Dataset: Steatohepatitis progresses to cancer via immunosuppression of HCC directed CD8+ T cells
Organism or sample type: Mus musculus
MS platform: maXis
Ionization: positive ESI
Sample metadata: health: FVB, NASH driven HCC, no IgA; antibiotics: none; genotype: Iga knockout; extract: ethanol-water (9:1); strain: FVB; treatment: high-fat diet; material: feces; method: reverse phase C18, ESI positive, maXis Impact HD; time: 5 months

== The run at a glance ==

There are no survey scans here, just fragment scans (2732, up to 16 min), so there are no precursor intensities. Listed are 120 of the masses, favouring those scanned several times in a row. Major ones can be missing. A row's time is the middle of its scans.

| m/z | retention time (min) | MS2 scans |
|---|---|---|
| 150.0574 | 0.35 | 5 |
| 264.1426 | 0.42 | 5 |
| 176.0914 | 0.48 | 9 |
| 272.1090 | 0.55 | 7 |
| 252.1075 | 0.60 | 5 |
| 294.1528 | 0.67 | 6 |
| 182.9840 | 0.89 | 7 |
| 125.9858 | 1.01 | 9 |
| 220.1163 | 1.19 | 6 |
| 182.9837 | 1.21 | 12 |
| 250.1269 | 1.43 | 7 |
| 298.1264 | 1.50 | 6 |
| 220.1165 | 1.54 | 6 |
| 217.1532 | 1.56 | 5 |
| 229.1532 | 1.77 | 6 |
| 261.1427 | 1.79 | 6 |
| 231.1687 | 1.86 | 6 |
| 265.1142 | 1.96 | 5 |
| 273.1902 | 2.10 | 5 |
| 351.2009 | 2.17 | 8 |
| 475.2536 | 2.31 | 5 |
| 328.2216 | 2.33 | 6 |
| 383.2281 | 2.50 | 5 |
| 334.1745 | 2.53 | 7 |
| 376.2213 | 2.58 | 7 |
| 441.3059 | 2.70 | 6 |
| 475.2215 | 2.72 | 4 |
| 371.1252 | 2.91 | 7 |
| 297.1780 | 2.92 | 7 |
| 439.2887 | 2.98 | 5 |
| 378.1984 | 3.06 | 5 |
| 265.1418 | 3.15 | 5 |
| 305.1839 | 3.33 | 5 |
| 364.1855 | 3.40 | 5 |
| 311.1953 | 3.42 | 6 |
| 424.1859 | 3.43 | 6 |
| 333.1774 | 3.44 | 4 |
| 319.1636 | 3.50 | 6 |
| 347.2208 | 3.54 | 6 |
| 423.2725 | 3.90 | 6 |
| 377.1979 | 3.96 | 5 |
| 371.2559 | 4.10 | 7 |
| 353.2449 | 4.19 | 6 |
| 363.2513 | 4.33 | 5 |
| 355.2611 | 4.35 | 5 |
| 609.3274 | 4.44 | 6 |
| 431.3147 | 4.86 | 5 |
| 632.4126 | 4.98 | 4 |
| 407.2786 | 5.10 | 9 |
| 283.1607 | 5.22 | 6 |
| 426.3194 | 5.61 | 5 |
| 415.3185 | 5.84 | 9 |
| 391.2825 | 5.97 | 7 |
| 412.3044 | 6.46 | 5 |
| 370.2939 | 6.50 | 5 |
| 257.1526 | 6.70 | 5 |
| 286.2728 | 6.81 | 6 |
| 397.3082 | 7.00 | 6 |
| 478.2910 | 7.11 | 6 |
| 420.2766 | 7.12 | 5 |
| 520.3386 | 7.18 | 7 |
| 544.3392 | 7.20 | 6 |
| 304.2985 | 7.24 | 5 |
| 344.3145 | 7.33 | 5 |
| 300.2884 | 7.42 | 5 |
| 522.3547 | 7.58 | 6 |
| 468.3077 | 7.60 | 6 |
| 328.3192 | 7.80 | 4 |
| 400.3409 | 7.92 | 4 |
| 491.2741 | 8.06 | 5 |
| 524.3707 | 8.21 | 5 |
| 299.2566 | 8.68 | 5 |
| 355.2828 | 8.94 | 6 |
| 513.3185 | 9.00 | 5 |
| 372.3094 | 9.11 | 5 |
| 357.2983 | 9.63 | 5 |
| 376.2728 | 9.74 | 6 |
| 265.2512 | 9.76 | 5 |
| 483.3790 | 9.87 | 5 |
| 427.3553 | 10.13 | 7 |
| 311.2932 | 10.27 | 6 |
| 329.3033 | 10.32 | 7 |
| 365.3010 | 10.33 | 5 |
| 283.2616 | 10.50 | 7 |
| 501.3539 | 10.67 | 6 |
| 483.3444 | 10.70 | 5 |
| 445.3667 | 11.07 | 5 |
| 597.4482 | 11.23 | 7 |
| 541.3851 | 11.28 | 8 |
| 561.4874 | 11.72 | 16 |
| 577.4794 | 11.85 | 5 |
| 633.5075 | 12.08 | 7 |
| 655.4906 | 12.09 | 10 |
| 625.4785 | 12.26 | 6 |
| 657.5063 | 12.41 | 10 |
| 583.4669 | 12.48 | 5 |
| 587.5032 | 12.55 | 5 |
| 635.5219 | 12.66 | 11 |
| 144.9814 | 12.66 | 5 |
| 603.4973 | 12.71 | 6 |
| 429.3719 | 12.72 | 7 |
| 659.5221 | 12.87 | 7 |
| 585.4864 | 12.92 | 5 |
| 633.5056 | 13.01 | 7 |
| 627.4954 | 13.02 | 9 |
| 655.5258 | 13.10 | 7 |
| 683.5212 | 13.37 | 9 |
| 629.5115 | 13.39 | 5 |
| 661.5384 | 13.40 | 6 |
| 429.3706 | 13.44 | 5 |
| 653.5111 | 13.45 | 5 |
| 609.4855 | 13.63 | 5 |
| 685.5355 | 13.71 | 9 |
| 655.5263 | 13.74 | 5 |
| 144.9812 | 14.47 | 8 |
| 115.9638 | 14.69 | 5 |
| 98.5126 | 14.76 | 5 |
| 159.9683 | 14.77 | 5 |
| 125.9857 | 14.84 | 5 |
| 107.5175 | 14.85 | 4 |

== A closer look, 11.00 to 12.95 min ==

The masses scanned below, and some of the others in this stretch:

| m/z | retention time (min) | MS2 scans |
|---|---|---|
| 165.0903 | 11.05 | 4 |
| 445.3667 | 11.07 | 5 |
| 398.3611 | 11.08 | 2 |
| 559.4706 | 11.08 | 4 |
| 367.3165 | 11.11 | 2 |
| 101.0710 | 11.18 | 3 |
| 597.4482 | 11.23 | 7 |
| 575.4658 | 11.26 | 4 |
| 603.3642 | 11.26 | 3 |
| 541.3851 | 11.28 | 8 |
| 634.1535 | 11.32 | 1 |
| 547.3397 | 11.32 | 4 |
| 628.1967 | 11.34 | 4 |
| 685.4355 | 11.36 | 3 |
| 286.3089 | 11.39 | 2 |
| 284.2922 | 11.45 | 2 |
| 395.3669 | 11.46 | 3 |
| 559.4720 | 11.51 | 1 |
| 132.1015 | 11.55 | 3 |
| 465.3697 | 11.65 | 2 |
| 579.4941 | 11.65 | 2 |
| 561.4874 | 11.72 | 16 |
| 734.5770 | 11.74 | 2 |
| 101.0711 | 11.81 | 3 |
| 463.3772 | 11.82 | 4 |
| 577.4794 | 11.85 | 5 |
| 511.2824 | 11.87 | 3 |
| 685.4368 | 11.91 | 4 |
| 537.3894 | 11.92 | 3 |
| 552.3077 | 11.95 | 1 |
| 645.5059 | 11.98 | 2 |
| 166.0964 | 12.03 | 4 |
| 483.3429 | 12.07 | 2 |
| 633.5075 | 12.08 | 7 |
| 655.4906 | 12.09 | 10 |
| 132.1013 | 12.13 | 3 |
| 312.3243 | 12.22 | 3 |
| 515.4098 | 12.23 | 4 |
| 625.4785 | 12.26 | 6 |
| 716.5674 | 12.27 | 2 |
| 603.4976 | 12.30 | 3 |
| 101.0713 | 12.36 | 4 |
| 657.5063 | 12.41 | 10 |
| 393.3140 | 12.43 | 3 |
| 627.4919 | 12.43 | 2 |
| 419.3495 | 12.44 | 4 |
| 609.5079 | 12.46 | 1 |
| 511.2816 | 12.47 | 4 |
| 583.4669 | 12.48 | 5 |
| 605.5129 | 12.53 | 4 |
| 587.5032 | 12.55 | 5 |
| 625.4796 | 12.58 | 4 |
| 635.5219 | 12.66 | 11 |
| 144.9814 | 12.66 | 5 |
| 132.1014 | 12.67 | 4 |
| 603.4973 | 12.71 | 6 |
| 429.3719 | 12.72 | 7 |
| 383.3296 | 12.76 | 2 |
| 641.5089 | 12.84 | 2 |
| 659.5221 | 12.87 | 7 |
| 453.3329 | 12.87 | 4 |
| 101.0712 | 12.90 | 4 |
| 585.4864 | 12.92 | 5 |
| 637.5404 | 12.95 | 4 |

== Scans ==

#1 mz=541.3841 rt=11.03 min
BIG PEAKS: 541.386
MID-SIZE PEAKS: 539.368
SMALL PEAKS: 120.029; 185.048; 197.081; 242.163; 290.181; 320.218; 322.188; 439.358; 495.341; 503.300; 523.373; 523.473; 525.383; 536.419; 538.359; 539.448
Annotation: Losses from the precursor: H2O to 523.373, C2H6O to 495.341. Formula: undetermined. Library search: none.

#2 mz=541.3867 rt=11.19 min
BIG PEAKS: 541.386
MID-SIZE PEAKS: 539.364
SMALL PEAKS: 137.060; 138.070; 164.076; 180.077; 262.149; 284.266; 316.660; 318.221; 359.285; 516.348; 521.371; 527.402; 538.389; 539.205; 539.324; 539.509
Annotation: Tentative composition C34H53O5+. This scan alone may not settle the call.

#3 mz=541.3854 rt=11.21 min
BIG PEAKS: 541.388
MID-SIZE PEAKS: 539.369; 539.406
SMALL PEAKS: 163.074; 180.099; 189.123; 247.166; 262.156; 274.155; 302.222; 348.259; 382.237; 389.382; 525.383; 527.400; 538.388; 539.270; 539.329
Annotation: Tentative composition C34H53O5+. This scan alone may not settle the call.

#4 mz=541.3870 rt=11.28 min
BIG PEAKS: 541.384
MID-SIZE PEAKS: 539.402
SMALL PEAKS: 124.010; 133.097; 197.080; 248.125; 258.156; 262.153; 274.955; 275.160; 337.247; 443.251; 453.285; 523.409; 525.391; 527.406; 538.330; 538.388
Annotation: Tentative composition C34H53O5+. This scan alone may not settle the call.

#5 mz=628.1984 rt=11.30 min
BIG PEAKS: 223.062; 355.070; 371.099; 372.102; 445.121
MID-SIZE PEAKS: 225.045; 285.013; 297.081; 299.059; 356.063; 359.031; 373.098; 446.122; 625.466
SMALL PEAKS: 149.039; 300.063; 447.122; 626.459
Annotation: Likely siloxane background ion. This scan alone may not settle the call.

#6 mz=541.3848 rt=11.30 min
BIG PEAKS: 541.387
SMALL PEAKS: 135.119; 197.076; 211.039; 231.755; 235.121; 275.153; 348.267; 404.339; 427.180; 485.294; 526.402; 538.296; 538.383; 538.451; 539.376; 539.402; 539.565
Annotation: Tentative composition C34H53O5+. This scan alone may not settle the call.

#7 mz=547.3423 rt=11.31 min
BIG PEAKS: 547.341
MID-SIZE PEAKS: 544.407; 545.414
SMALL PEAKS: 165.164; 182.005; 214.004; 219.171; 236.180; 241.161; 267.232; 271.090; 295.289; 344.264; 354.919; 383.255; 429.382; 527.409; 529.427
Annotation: Losses from the precursor: C8H13NO5 to 344.264. Low-mass fragments fit 165.164 C12H21+. Formula: undetermined. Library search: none.

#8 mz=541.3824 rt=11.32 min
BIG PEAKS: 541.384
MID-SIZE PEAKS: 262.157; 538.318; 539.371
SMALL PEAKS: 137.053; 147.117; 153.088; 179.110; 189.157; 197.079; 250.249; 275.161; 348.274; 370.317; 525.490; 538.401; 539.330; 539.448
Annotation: Tentative composition C34H53O5+. This scan alone may not settle the call.

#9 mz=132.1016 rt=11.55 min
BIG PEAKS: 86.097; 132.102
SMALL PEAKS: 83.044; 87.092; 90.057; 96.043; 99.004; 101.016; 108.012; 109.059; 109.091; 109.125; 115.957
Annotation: Likely formula C6H13NO2 ([M+H]+, ion C6H14NO2+). Class: Carboxylic acids and derivatives.
Chance of each structure for C6H13NO2 [M+H]+: Isoleucine, CCC(C)C(N)C(=O)O (13%) | Leucine, CC(C)CC(N)C(=O)O (5%) | 2-(propylamino)propanoic acid, CCCNC(C)C(=O)O (3%) | other (79%)
Annotated peaks: m/z 86.097 C5H12N+ (CH2O2 lost) | m/z 132.102 precursor

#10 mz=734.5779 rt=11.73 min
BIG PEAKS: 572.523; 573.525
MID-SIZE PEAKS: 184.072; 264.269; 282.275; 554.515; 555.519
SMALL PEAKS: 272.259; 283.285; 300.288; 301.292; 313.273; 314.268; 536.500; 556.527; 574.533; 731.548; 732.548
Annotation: Likely formula C40H79NO10 ([M+H]+, ion C40H80NO10+). Class: Sphingolipids.
Annotated peaks: m/z 264.269 C18H34N+ | m/z 272.259 C16H34NO2+ | m/z 282.275 C18H36NO+ | m/z 300.288 C18H38NO2+ | m/z 313.273 C19H37O3+ | m/z 314.268 C18H36NO3+ | m/z 536.500 C34H66NO3+ | m/z 554.515 C34H68NO4+ | m/z 556.527 C34H70NO4+ | m/z 572.523 C34H70NO5+ | m/z 574.533 C34H72NO5+

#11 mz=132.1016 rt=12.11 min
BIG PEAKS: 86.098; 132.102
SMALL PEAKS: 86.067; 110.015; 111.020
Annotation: Likely formula C6H13NO2 ([M+H]+, ion C6H14NO2+). Class: Carboxylic acids and derivatives.
Annotated peaks: m/z 86.098 C5H12N+ (CH2O2 lost) | m/z 132.102 precursor

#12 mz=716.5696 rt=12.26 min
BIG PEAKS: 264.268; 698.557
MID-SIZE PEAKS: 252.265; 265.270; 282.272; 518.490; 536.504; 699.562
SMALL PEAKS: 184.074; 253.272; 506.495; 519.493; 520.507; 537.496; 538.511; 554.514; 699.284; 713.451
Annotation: Level 3: C40H77NO9 | [M+H]+ | HexCer 34:1;O3 or isomer.
Annotated peaks: m/z 252.265 C17H34N+ | m/z 264.268 C18H34N+ | m/z 506.495 C33H64NO2+ | m/z 518.490 C34H64NO2+ | m/z 536.504 C34H66NO3+

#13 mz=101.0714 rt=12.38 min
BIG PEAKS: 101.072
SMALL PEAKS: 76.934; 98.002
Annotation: Tentative composition C4H9N2O+. This scan alone may not settle the call.

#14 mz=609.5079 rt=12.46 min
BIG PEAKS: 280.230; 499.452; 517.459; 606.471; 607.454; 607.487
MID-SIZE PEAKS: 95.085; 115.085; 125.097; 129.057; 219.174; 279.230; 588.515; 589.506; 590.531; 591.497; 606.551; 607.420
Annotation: Losses from the precursor: H2O to 591.497. Low-mass fragments fit 125.097 C8H13O+, 115.085 C5H11N2O+, 95.085 C7H11+. Formula: undetermined. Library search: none.

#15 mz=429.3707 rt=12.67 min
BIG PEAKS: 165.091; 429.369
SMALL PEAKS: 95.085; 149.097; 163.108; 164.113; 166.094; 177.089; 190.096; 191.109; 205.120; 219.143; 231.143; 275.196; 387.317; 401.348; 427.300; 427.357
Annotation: The ion is C29H49O2+.
Annotated peaks: m/z 95.085 C7H11+ | m/z 165.091 C10H13O2+ | m/z 177.089 C11H13O2+ | m/z 205.120 C13H17O2+ | m/z 429.369 precursor

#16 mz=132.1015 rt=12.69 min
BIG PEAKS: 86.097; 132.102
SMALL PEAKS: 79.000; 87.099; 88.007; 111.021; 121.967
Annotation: [M+H]+ of C6H13NO2; probably Leucine, CC(C)CC(N)C(=O)O or a near isomer. Class: Carboxylic acids and derivatives.
Annotated peaks: m/z 86.097 C5H12N+ (CH2O2 lost) | m/z 132.102 precursor

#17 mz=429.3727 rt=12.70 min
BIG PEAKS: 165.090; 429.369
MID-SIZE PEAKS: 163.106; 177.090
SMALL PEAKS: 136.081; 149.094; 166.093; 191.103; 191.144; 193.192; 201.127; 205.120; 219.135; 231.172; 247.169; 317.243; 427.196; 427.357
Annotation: Tentative composition C29H49O2+.
Annotated peaks: m/z 149.094 C10H13O+ | m/z 165.090 C10H13O2+ | m/z 177.090 C11H13O2+ | m/z 193.192 C14H25+ | m/z 201.127 C14H17O+ | m/z 205.120 C13H17O2+ | m/z 219.135 C14H19O2+ | m/z 231.172 C16H23O+ | m/z 247.169 C16H23O2+ | m/z 317.243 C21H33O2+ | m/z 429.369 precursor

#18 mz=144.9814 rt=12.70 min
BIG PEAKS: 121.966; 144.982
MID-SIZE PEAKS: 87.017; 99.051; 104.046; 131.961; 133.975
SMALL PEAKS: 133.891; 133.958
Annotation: Tentative composition C2H7ClO3P+. This scan alone may not settle the call. Some main peaks are unassigned, so the spectrum may be mixed.

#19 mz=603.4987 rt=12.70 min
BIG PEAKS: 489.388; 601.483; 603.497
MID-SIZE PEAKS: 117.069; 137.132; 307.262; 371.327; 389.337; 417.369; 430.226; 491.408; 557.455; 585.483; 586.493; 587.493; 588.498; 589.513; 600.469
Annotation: Tentative composition C38H67O5+. This scan alone may not settle the call.

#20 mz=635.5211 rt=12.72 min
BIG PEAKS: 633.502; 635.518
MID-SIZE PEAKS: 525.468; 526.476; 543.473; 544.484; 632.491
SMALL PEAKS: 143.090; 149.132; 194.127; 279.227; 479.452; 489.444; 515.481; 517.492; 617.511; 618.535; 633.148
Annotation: Tentative composition C39H71O6+. This scan alone may not settle the call.

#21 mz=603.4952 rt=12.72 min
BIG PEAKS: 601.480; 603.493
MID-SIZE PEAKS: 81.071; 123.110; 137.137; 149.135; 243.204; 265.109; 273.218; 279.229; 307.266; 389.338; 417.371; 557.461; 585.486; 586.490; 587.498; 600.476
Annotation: Tentative composition C38H67O5+.

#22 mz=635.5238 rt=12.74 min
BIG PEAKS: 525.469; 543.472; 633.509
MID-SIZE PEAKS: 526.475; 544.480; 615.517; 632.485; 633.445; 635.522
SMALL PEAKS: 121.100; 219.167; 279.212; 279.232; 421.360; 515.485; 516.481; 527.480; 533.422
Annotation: Tentative composition C39H71O6+. This scan alone may not settle the call.

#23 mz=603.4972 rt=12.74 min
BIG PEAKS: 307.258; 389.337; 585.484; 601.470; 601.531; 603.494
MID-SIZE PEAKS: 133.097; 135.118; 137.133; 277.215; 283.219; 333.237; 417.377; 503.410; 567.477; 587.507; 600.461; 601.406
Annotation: Tentative composition C38H67O5+.

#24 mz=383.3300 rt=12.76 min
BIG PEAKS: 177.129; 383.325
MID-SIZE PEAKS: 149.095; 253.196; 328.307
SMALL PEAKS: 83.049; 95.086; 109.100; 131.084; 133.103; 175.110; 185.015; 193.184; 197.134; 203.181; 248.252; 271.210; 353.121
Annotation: Tentative composition C27H43O+. This scan alone may not settle the call.

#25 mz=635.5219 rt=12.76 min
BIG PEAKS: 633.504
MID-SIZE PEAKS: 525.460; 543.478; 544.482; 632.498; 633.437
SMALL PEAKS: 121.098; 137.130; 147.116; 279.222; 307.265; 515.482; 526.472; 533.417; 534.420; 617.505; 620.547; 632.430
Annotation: Tentative composition C39H71O6+.

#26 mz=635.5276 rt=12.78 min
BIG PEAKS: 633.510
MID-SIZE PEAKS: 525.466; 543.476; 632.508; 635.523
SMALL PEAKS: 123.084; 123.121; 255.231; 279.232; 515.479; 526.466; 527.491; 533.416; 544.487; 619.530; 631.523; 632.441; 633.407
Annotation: Tentative composition C39H71O6+. This scan alone may not settle the call.

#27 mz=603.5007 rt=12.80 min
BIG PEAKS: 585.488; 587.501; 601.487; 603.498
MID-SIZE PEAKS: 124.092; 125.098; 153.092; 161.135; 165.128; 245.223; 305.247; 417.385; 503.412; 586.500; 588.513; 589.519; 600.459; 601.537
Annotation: Tentative composition C38H67O5+. This scan alone may not settle the call.

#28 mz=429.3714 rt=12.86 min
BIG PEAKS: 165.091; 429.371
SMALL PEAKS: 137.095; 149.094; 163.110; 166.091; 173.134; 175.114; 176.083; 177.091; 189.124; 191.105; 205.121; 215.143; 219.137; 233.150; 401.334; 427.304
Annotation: The ion is C29H49O2+.
Annotated peaks: m/z 137.095 C9H13O+ | m/z 149.094 C10H13O+ | m/z 163.110 C11H15O+ | m/z 165.091 C10H13O2+ | m/z 177.091 C11H13O2+ | m/z 191.105 C12H15O2+ | m/z 205.121 C13H17O2+ | m/z 215.143 C15H19O+ | m/z 219.137 C14H19O2+ | m/z 233.150 C15H21O2+ | m/z 429.371 precursor

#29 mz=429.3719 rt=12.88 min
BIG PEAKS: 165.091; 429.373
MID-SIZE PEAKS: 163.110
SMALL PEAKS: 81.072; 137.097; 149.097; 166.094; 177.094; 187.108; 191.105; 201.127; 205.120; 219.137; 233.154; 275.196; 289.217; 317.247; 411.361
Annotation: The ion is C29H49O2+. Class: Prenol lipids.
Annotated peaks: m/z 137.097 C9H13O+ | m/z 163.110 C11H15O+ | m/z 165.091 C10H13O2+ | m/z 191.105 C12H15O2+ | m/z 205.120 C13H17O2+ | m/z 219.137 C14H19O2+ | m/z 233.154 C15H21O2+ | m/z 289.217 C19H29O2+ | m/z 317.247 C21H33O2+ | m/z 411.361 C29H47O+ (H2O lost) | m/z 429.373 precursor

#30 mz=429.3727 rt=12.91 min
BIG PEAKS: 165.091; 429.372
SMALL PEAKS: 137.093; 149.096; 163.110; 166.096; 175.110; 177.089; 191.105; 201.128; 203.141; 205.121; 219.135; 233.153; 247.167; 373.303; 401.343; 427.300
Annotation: The ion is C29H49O2+. Class: Prenol lipids.
Chance of each structure: Cc1c(C)c2c(c(C)c1O)C=CC(C)(CCCC(C)CCCC(C)CCCC(C)C)O2 as [M+H]+ (12%) | Tocopherylquinone, CC1=C(C)C(=O)C(CCC(C)(O)CCCC(C)CCCC(C)CCCC(C)C)=C(C)C1=O as [M+H-H2O]+ (9%) | Cc1c(C)c2c(c(C)c1O)CCC(C)(CCCC(C)CCCC(C)CCCC(C)(C)O)O2 as [M+H-H2O]+ (4%) | 13-hydroxy-alpha-tocopherol, Cc1c(C)c2c(c(C)c1O)CCC(C)(CCCC(C)CCCC(C)CCCC(C)CO)O2 as [M+H-H2O]+ (3%) | other (72%)
Annotated peaks: m/z 149.096 C10H13O+ | m/z 163.110 C11H15O+ | m/z 165.091 C10H13O2+ | m/z 175.110 C12H15O+ | m/z 177.089 C11H13O2+ | m/z 191.105 C12H15O2+ | m/z 201.128 C14H17O+ | m/z 203.141 C14H19O+ | m/z 205.121 C13H17O2+ | m/z 219.135 C14H19O2+ | m/z 233.153 C15H21O2+ | m/z 247.167 C16H23O2+ | m/z 401.343 C27H45O2+ (C2H4 lost)

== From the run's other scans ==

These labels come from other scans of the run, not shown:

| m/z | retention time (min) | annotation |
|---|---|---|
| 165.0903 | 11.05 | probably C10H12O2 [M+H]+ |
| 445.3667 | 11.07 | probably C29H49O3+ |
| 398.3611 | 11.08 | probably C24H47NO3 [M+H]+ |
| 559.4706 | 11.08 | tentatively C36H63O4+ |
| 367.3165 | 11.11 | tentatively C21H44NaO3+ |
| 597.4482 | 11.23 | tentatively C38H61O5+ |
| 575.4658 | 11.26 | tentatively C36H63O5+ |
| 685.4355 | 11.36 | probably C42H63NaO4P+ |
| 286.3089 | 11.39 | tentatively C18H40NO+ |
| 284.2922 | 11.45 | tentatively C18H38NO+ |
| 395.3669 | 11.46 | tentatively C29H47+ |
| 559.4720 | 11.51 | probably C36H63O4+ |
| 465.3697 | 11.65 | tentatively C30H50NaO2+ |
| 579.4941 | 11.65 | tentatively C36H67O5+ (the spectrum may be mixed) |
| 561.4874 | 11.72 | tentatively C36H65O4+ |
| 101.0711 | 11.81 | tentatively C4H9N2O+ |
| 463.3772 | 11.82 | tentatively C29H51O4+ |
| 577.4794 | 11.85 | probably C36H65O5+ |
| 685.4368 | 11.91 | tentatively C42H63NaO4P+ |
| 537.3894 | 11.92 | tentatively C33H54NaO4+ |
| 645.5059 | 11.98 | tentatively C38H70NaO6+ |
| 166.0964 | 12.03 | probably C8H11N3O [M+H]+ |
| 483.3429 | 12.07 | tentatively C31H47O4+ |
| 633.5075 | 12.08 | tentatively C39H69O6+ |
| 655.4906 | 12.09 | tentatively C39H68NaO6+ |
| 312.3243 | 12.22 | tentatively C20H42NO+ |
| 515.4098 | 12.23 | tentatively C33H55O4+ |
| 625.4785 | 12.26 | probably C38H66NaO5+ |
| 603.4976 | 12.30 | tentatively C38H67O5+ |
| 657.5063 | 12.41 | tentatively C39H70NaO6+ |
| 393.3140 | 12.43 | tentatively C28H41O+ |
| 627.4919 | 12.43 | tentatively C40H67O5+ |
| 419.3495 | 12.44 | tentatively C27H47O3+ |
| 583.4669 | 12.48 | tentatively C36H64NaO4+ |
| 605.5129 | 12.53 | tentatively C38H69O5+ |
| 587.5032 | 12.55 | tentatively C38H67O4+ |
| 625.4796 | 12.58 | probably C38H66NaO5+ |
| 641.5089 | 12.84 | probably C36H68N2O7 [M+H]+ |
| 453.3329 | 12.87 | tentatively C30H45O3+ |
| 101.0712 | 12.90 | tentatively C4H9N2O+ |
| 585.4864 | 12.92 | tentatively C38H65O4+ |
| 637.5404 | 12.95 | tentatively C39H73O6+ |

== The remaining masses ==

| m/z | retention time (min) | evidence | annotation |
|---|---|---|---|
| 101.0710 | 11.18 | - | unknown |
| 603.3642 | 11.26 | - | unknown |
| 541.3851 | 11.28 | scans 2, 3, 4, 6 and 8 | tentatively C34H53O5+ |
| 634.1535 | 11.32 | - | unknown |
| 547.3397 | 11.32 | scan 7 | unknown |
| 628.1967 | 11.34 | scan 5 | probably a siloxane background ion |
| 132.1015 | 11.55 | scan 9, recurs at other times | probably C6H13NO2 [M+H]+ (perhaps background, or a peak's tail) |
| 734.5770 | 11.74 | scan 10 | probably C40H79NO10 [M+H]+ |
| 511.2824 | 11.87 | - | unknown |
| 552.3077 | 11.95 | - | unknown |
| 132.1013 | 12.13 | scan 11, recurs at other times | probably C6H13NO2 [M+H]+ (perhaps background, or a peak's tail) |
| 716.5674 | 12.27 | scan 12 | tentatively HexCer 34:1;O3 or an isomer, C40H77NO9 [M+H]+ |
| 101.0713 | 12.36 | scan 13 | tentatively C4H9N2O+ |
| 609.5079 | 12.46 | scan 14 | unknown |
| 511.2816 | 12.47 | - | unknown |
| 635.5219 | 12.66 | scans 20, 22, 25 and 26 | tentatively C39H71O6+ |
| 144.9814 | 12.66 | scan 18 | tentatively C2H7ClO3P+ (the spectrum may be mixed) |
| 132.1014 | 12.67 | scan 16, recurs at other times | likely Leucine or an isomer, C6H13NO2 [M+H]+ (perhaps background, or a peak's tail) |
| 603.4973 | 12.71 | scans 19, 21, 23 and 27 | tentatively C38H67O5+ |
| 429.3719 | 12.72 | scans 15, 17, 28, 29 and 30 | C29H49O2+ |
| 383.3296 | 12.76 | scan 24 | tentatively C27H43O+ |
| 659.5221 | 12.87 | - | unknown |